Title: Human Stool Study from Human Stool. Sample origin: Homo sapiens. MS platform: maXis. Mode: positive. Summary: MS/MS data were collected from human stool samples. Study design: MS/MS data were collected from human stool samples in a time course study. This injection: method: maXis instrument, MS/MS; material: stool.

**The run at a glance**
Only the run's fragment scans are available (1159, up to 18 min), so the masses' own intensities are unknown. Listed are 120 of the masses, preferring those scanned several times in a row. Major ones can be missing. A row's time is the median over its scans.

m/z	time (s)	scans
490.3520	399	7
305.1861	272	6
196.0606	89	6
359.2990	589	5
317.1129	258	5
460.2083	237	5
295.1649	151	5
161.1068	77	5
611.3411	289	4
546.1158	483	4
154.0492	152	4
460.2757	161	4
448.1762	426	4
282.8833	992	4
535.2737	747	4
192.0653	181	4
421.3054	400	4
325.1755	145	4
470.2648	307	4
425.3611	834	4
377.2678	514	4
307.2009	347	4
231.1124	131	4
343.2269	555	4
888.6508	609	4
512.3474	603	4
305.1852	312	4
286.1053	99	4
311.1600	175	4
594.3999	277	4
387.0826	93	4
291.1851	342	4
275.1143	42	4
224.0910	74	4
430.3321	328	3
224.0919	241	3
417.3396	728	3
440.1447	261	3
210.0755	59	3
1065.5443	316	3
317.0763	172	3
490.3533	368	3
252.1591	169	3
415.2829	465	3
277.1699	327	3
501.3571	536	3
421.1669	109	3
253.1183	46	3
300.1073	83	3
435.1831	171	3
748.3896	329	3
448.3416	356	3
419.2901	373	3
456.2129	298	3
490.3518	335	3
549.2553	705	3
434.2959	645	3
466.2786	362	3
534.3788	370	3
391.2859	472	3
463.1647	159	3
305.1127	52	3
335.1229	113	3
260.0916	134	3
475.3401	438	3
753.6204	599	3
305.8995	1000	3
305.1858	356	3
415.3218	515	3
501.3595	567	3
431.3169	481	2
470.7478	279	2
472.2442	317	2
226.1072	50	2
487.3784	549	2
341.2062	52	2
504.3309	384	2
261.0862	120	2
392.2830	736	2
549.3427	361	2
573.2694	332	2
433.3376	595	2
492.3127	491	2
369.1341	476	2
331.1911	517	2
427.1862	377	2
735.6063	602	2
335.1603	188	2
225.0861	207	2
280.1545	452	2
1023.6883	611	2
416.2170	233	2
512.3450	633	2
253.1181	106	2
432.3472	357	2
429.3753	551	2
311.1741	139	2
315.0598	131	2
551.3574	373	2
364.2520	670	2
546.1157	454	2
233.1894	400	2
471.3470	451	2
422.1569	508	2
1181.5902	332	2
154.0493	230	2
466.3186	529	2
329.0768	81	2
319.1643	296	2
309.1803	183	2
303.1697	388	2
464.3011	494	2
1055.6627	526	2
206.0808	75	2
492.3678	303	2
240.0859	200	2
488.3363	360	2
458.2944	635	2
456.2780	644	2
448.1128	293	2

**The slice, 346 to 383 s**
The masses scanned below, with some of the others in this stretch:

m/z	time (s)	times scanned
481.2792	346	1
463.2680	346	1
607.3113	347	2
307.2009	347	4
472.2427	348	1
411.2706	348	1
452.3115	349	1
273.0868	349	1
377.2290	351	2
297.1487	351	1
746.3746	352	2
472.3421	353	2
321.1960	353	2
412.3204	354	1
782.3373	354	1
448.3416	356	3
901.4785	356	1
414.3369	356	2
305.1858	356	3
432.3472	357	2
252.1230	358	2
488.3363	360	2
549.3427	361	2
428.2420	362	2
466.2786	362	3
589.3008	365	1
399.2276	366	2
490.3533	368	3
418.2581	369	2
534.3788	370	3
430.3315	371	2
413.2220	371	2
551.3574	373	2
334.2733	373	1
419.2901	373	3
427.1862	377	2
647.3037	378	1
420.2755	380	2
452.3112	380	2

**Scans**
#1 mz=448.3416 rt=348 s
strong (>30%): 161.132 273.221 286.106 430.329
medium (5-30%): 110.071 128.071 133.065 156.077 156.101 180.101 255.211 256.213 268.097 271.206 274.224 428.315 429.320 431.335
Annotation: Ion formula C27H46NO4+; adduct and structure open. Likely class: Steroids and steroid derivatives.
Peak assignments:
  430.329 C27H44NO3+ loss of H2O
  273.221 C19H29O+ loss of C8H17NO3
  271.206 C19H27O+ loss of C8H19NO3
  255.211 C19H27+ loss of C8H19NO4
  180.101 C10H14NO2+
  161.132 C12H17+
  156.101 C8H14NO2+
  133.065 C9H9O+
  128.071 C6H10NO2+

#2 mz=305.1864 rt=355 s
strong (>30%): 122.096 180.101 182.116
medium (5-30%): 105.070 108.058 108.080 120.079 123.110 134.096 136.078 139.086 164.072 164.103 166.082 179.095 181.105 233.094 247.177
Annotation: Fragments with one fitting formula: 134.096 C9H12N+, 122.096 C8H12N+, 108.080 C7H10N+, 105.070 C8H9+. No formula scored well. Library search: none.

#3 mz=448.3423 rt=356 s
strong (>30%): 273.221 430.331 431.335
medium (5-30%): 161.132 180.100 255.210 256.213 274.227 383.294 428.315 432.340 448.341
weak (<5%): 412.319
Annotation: Ion formula C27H46NO4+; adduct and structure open.
Peak assignments:
  448.341 C27H46NO4+ precursor
  430.331 C27H44NO3+ loss of H2O
  412.319 C27H42NO2+ loss of 2 H2O
  383.294 C26H39O2+
  273.221 C19H29O+ loss of C8H17NO3
  255.210 C19H27+ loss of C8H19NO4
  180.100 C10H14NO2+
  161.132 C12H17+

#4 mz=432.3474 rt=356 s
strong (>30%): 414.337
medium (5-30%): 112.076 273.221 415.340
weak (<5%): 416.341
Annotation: [M+H]+ of C27H45NO3; a weak lead is CC1CNC2C(C)C3C(CC4C5CCC6CC(O)CCC6(C)C5CCC43C)OC2(O)C1 or something close to it. Likely class: Steroids and steroid derivatives.
Ranked candidates for C27H45NO3 [M+H]+:
  CC1CNC2C(C)C3C(CC4C5CCC6CC(O)CCC6(C)C5CCC43C)OC2(O)C1 (0.35)
  CC1CNC2(CC1O)OC1CC3C4CCC5CC(O)CCC5(C)C4CCC3(C)C1C2C (0.06)
  Peimine, CC1CCC2N(C1)CC1C3CC4C(CC(O)C5CC(O)CCC54C)C3CCC1C2(C)O (0.03)
  none of these (0.56)
Peak assignments:
  414.337 C27H44NO2+ loss of H2O
  273.221 C19H29O+ loss of C8H17NO2
  112.076 C6H10NO+

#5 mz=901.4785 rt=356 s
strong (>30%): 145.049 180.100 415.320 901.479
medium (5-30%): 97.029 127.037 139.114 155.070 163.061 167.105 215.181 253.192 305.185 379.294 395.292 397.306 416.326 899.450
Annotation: [M+H]+ of C45H72O18; a weak lead is CC1CCC2(OC1)OC1CC3C4CC=C5CC(OC6OC(CO)C(OC7OC(CO)C(O)C(O)C7OC7OC(CO)C(O)C(O)C7O)C(O)C6O)CCC5(C)C4CCC3(C)C1C2C or something close to it.
Ranked candidates for C45H72O18 [M+H]+:
  CC1CCC2(OC1)OC1CC3C4CC=C5CC(OC6OC(CO)C(OC7OC(CO)C(O)C(O)C7OC7OC(CO)C(O)C(O)C7O)C(O)C6O)CCC5(C)C4CCC3(C)C1C2C (0.24)
  CC1CCC2(OC1)OC1CC3C4CC=C5CC(OC6OC(CO)C(OC7OC(CO)C(O)C(OC8OC(CO)C(O)C(O)C8O)C7O)C(O)C6O)CCC5(C)C4CCC3(C)C1C2C (0.07)
  CC1CCC2(OC1)OC1CC3C4CC=C5CC(OC6OC(CO)C(OC7OC(CO)C(O)C(O)C7O)C(O)C6OC6OC(CO)C(O)C(O)C6O)CCC5(C)C4CCC3(C)C1C2C (0.07)
  CC1=C(CCC(C)COC2OC(CO)C(O)C(O)C2O)OC2CC3C4CC=C5CC(OC6OC(CO)C(OC7OC(CO)C(O)C(O)C7O)C(O)C6O)CCC5(C)C4CCC3(C)C12 (in silico) (0.03)
  none of these (0.59)
Peak assignments:
  901.479 C45H73O18+ precursor
  415.320 C27H43O3+
  395.292 C27H39O2+
  215.181 C16H23+
  155.070 C8H11O3+
  145.049 C6H9O4+
  97.029 C5H5O2+

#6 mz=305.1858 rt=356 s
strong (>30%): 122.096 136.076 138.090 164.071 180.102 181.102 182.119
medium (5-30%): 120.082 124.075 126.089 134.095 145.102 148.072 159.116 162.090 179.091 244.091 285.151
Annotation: Fragments with one fitting formula: 145.102 C11H13+, 122.096 C8H12N+, 120.082 C8H10N+. Often a marker: 120.082 (phenylalanine immonium); isomers are possible. No formula scored well. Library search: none.

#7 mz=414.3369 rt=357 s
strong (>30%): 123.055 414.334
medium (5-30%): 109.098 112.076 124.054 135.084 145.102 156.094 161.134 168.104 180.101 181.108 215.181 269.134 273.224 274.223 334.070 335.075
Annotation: Best ion formula, uncertain: C27H44NO2+.

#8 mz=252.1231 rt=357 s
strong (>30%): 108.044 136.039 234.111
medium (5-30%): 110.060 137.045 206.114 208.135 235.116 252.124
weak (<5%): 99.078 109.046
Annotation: Ion C13H18NO4+, likely [M+H]+ of C13H17NO4; structure open. Likely class: Benzene and substituted derivatives.
Ranked candidates for C13H17NO4 [M+H]+:
  2-hydroxy-5-(3-methylpentanoylamino)benzoic acid, CCC(C)CC(=O)Nc1ccc(O)c(C(=O)O)c1 (0.18)
  5-(hexanoylamino)-2-hydroxybenzoic acid, CCCCCC(=O)Nc1ccc(O)c(C(=O)O)c1 (0.14)
  none of these (0.68)
Peak assignments:
  252.124 C13H18NO4+ precursor
  234.111 C13H16NO3+ loss of H2O
  136.039 C7H6NO2+ loss of C6H12O2
  110.060 C6H8NO+ loss of C7H10O3
  108.044 C6H6NO+ loss of C7H12O3

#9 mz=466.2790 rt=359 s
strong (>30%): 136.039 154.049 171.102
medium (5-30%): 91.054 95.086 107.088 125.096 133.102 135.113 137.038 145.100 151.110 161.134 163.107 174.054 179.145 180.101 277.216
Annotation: Ion C25H40NO7+, likely [M+H]+ of C25H39NO7; structure open.
Peak assignments:
  277.216 C18H29O2+ loss of C7H11NO5
  180.101 C10H14NO2+
  174.054 C10H8NO2+
  171.102 C9H15O3+
  161.134 C12H17+
  154.049 C7H8NO3+
  145.100 C11H13+
  136.039 C7H6NO2+
  133.102 C10H13+
  125.096 C8H13O+
  95.086 C7H11+
  91.054 C7H7+

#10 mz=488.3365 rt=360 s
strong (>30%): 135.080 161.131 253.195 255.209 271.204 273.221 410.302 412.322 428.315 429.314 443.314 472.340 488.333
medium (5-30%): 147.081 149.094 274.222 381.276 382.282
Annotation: [M+H]+ of C29H45NO5; a weak lead is CC(=O)OC1CCC2(C)C(CCC3C2CCC2(C)C3CC3OC4(OCC(C)CC4=NO)C(C)C32)C1 or something close to it. Likely class: Steroids and steroid derivatives.
Ranked candidates for C29H45NO5 [M+H]+:
  CC(=O)OC1CCC2(C)C(CCC3C2CCC2(C)C3CC3OC4(OCC(C)CC4=NO)C(C)C32)C1 (0.16)
  CC(=O)OC1CCC2(C)C(CCC3C2CCC2(C)C3CC3OC4(CC(C)CO4)C(=NO)C(C)C32)C1 (0.04)
  none of these (0.80)
Peak assignments:
  488.333 C29H46NO5+ precursor
  443.314 C28H43O4+ loss of CH3NO
  428.315 C27H42NO3+ loss of C2H4O2
  412.322 C27H42NO2+ loss of C2H4O3
  381.276 C26H37O2+ loss of C3H9NO3
  273.221 C19H29O+
  271.204 C19H27O+
  255.209 C19H27+
  253.195 C19H25+
  161.131 C12H17+
  147.081 C10H11O+
  135.080 C9H11O+

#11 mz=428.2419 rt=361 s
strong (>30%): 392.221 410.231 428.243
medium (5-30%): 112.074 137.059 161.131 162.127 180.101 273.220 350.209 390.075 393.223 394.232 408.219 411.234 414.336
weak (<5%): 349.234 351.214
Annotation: Ion formula C25H34NO5+; adduct and structure open.
Ranked candidates for C25H33NO5 [M+H]+:
  Cytochalasin Z11, C=C1C(C)C2C(Cc3ccccc3)NC(=O)C2(O)C(C=CCC(C)C(=O)C(C)O)C1O (0.18)
  Cytochalasin Z15E, CC(=O)C(O)C(C)CC=CC1C2OC2(C)C(C)C2C(Cc3ccccc3)NC(=O)C12O (0.03)
  none of these (0.79)
Peak assignments:
  428.243 C25H34NO5+ precursor
  410.231 C25H32NO4+ loss of H2O
  392.221 C25H30NO3+ loss of 2 H2O
  351.214 C20H31O5+ loss of C5H3N
  350.209 C23H28NO2+ loss of C2H6O3
  273.220 C19H29O+ loss of C6H5NO4
  180.101 C10H14NO2+
  162.127 C11H16N+
  161.131 C12H17+
  137.059 C8H9O2+

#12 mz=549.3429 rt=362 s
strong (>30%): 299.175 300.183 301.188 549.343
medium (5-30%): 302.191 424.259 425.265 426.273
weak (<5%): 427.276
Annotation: Ion C32H45N4O4+, likely [M+H]+ of C32H44N4O4; structure open. Likely class: Tetrapyrroles and derivatives. This scan alone may not settle the call.
Peak assignments:
  549.343 C32H45N4O4+ precursor
  426.273 C25H36N3O3+ loss of C7H9NO
  425.265 C25H35N3O3+•
  424.259 C25H34N3O3+ loss of C7H11NO
  300.183 C18H24N2O2+•
  299.175 C18H23N2O2+

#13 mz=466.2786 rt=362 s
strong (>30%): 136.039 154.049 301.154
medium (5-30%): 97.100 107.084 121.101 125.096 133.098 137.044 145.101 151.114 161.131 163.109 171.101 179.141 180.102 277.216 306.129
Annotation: Ion C25H40NO7+, likely [M+H]+ of C25H39NO7; structure open.
Peak assignments:
  277.216 C18H29O2+ loss of C7H11NO5
  180.102 C10H14NO2+
  171.101 C9H15O3+
  161.131 C12H17+
  154.049 C7H8NO3+
  145.101 C11H13+
  136.039 C7H6NO2+
  125.096 C8H13O+
  121.101 C9H13+

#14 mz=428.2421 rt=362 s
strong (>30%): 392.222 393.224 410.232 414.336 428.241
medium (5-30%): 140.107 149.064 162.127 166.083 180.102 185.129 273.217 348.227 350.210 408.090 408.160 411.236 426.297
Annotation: Best ion formula, uncertain: C25H34NO5+.
Peak assignments:
  428.241 C25H34NO5+ precursor
  410.232 C25H32NO4+ loss of H2O
  392.222 C25H30NO3+ loss of 2 H2O
  350.210 C23H28NO2+ loss of C2H6O3
  180.102 C10H14NO2+
  162.127 C11H16N+
  140.107 C8H14NO+

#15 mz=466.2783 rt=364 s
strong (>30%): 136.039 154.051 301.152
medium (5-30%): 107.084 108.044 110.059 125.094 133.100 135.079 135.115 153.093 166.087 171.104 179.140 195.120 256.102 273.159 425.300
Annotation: Ion C25H40NO7+, likely [M+H]+ of C25H39NO7; structure open.
Peak assignments:
  301.152 C14H23NO6+•
  171.104 C12H13N+•
  166.087 C9H12NO2+
  154.051 C7H8NO3+
  136.039 C7H6NO2+
  135.079 C9H11O+
  133.100 C10H13+
  108.044 C6H6NO+
  107.084 C8H11+

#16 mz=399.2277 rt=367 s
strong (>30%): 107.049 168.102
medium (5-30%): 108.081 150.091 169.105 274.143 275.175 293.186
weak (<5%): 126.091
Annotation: Ion C23H31N2O4+, likely [M+H]+ of C23H30N2O4; structure open.
Peak assignments:
  293.186 C16H25N2O3+ loss of C7H6O
  275.175 C16H23N2O2+ loss of C7H8O2
  274.143 C16H20NO3+ loss of C7H11NO
  168.102 C9H14NO2+
  150.091 C9H12NO+
  126.091 C7H12NO+
  108.081 C7H10N+
  107.049 C7H7O+

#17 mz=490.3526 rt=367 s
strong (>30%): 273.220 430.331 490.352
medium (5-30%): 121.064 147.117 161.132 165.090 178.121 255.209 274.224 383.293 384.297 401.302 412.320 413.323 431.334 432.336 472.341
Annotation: Ion C29H48NO5+, likely [M+H]+ of C29H47NO5; structure open. Likely class: Steroids and steroid derivatives.
Ranked candidates for C29H47NO5 [M+H]+:
  CC(=O)OC1CC(CO)CNC12OC1CC3C4CCC5CC(O)CCC5(C)C4CCC3(C)C1C2C (in silico) (0.15)
  CC(=O)OC1CCC2(C)C(CCC3C2CCC2(C)C3CC3OC4(NCC(CO)CC4O)C(C)C32)C1 (in silico) (0.03)
  none of these (0.82)
Peak assignments:
  490.352 C29H48NO5+ precursor
  472.341 C29H46NO4+ loss of H2O
  430.331 C27H44NO3+ loss of C2H4O2
  412.320 C27H42NO2+ loss of C2H6O3
  401.302 C26H41O3+ loss of C3H7NO2
  383.293 C26H39O2+ loss of C3H9NO3
  273.220 C19H29O+
  255.209 C19H27+
  178.121 C11H16NO+
  165.090 C10H13O2+
  161.132 C12H17+
  147.117 C11H15+
  121.064 C8H9O+

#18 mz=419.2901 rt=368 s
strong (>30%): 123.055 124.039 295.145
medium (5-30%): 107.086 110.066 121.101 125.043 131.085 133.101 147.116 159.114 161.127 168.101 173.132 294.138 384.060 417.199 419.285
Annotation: Fragments with one fitting formula: 173.132 C13H17+, 147.116 C11H15+, 133.101 C10H13+, 121.101 C9H13+, 107.086 C8H11+. No formula scored well. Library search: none.

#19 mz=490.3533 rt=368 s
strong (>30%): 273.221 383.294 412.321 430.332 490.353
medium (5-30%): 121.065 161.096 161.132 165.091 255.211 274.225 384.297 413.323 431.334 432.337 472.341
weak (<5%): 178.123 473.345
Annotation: Ion C29H48NO5+, likely [M+H]+ of C29H47NO5; structure open. Likely class: Steroids and steroid derivatives.
Ranked candidates for C29H47NO5 [M+H]+:
  CC(=O)OC1CC(CO)CNC12OC1CC3C4CCC5CC(O)CCC5(C)C4CCC3(C)C1C2C (in silico) (0.15)
  CC(=O)OC1CCC2(C)C(CCC3C2CCC2(C)C3CC3OC4(NCC(CO)CC4O)C(C)C32)C1 (in silico) (0.03)
  none of these (0.82)
Peak assignments:
  490.353 C29H48NO5+ precursor
  472.341 C29H46NO4+ loss of H2O
  430.332 C27H44NO3+ loss of C2H4O2
  412.321 C27H42NO2+ loss of C2H6O3
  383.294 C26H39O2+ loss of C3H9NO3
  273.221 C19H29O+
  255.211 C19H27+
  178.123 C11H16NO+
  165.091 C10H13O2+
  161.132 C12H17+
  161.096 C11H13O+
  121.065 C8H9O+

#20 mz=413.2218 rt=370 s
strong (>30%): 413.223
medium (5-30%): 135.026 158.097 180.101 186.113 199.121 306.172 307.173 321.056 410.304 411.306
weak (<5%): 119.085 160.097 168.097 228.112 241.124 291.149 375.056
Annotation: Fragments with one fitting formula: 158.097 C11H12N+, 119.085 C9H11+. No formula scored well. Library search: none.

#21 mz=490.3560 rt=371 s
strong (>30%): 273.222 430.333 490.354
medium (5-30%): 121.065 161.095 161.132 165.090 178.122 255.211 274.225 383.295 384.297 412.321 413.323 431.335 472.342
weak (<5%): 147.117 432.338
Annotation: Ion C29H48NO5+, likely [M+H]+ of C29H47NO5; structure open. Likely class: Steroids and steroid derivatives.
Ranked candidates for C29H47NO5 [M+H]+:
  CC(=O)OC1CC(CO)CNC12OC1CC3C4CCC5CC(O)CCC5(C)C4CCC3(C)C1C2C (in silico) (0.15)
  CC(=O)OC1CCC2(C)C(CCC3C2CCC2(C)C3CC3OC4(NCC(CO)CC4O)C(C)C32)C1 (in silico) (0.03)
  none of these (0.82)
Peak assignments:
  490.354 C29H48NO5+ precursor
  472.342 C29H46NO4+ loss of H2O
  430.333 C27H44NO3+ loss of C2H4O2
  412.321 C27H42NO2+ loss of C2H6O3
  383.295 C26H39O2+ loss of C3H9NO3
  273.222 C19H29O+
  255.211 C19H27+
  178.122 C11H16NO+
  165.090 C10H13O2+
  161.132 C12H17+
  161.095 C11H13O+
  147.117 C11H15+
  121.065 C8H9O+

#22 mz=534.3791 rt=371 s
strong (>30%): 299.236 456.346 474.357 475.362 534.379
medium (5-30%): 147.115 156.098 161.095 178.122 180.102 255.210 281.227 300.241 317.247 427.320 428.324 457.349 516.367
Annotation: Best ion formula, uncertain: C31H52NO6+.
Peak assignments:
  534.379 C31H52NO6+ precursor
  516.367 C31H50NO5+ loss of H2O
  474.357 C29H48NO4+ loss of C2H4O2
  456.346 C29H46NO3+ loss of C2H6O3
  427.320 C28H43O3+ loss of C3H9NO3
  317.247 C21H33O2+
  299.236 C21H31O+
  281.227 C21H29+
  255.210 C19H27+
  180.102 C10H14NO2+
  178.122 C11H16NO+
  161.095 C11H13O+

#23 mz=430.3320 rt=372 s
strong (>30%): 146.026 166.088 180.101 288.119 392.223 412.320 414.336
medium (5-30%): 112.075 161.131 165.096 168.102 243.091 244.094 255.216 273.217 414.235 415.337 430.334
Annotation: Ion formula C27H44NO3+; adduct and structure open. Some main peaks are unassigned, so the spectrum may be mixed.

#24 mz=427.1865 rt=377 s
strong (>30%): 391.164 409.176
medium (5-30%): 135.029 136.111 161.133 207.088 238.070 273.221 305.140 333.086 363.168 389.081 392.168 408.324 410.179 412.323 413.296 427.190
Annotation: Ion C23H27N2O6+, likely [M+H]+ of C23H26N2O6; structure open.
Peak assignments:
  427.190 C23H27N2O6+ precursor
  409.176 C23H25N2O5+ loss of H2O
  391.164 C23H23N2O4+ loss of 2 H2O
  363.168 C22H23N2O3+ loss of CH2O2 + H2O
  238.070 C11H12NO5+ loss of C12H15NO
  161.133 C12H17+
  136.111 C9H14N+
  135.029 C4H7O5+

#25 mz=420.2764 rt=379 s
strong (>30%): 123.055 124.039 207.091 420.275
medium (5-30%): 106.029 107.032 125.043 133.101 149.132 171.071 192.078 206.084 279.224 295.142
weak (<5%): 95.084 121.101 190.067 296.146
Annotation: Best ion formula, uncertain: C24H38NO5+. This scan alone may not settle the call.

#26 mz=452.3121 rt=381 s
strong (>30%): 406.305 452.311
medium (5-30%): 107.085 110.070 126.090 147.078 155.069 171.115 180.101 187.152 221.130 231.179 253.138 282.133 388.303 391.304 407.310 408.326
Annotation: Ion C24H42N3O5+, likely [M+H]+ of C24H41N3O5; structure open. This scan alone may not settle the call.
Ranked candidates for C24H41N3O5 [M+H]+:
  O=C(O)CCCCCCCCCCCCCCCCC(=O)NC(Cc1cnc[nH]1)C(=O)O (in silico) (0.13)
  none of these (0.87)
Peak assignments:
  452.311 C24H42N3O5+ precursor
  406.305 C23H40N3O3+ loss of CH2O2
  282.133 C14H20NO5+ loss of C10H22N2
  180.101 C10H14NO2+
  110.070 C5H8N3+
  107.085 C8H11+

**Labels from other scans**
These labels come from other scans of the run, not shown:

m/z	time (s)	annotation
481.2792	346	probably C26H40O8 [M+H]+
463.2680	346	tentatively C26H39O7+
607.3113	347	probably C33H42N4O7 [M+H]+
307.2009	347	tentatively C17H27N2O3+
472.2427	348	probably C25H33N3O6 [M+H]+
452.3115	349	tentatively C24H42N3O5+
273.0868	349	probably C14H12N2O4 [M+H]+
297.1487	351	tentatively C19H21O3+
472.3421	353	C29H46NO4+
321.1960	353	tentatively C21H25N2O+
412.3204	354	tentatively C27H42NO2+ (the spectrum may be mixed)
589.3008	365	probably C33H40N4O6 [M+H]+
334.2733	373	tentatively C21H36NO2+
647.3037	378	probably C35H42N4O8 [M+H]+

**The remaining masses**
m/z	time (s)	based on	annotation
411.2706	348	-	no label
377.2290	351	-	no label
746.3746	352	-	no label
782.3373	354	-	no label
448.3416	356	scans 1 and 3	C27H46NO4+
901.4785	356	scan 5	tentatively CC1CCC2(OC1)OC1CC3C4CC=C5CC(OC6OC(CO)C(OC7OC(CO)C(O)C(O)C7OC7OC(CO)C(O)C(O)C7O)C(O)C6O)CCC5(C)C4CCC3(C)C1C2C or an isomer, C45H72O18 [M+H]+
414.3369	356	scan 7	tentatively C27H44NO2+
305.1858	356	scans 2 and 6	no label
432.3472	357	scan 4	tentatively CC1CNC2C(C)C3C(CC4C5CCC6CC(O)CCC6(C)C5CCC43C)OC2(O)C1 or an isomer, C27H45NO3 [M+H]+
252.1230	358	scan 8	probably C13H17NO4 [M+H]+
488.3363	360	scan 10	tentatively CC(=O)OC1CCC2(C)C(CCC3C2CCC2(C)C3CC3OC4(OCC(C)CC4=NO)C(C)C32)C1 or an isomer, C29H45NO5 [M+H]+
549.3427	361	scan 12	probably C32H44N4O4 [M+H]+
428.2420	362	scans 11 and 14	C25H34NO5+
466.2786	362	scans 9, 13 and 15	probably C25H39NO7 [M+H]+
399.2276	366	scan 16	probably C23H30N2O4 [M+H]+
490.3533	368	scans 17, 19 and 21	probably C29H47NO5 [M+H]+
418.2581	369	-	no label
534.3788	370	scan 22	tentatively C31H52NO6+
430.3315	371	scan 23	probably C27H44NO3+ (the spectrum may be mixed)
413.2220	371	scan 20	no label
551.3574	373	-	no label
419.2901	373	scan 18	no label
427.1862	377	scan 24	probably C23H26N2O6 [M+H]+
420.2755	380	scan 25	tentatively C24H38NO5+
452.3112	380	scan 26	probably C24H41N3O5 [M+H]+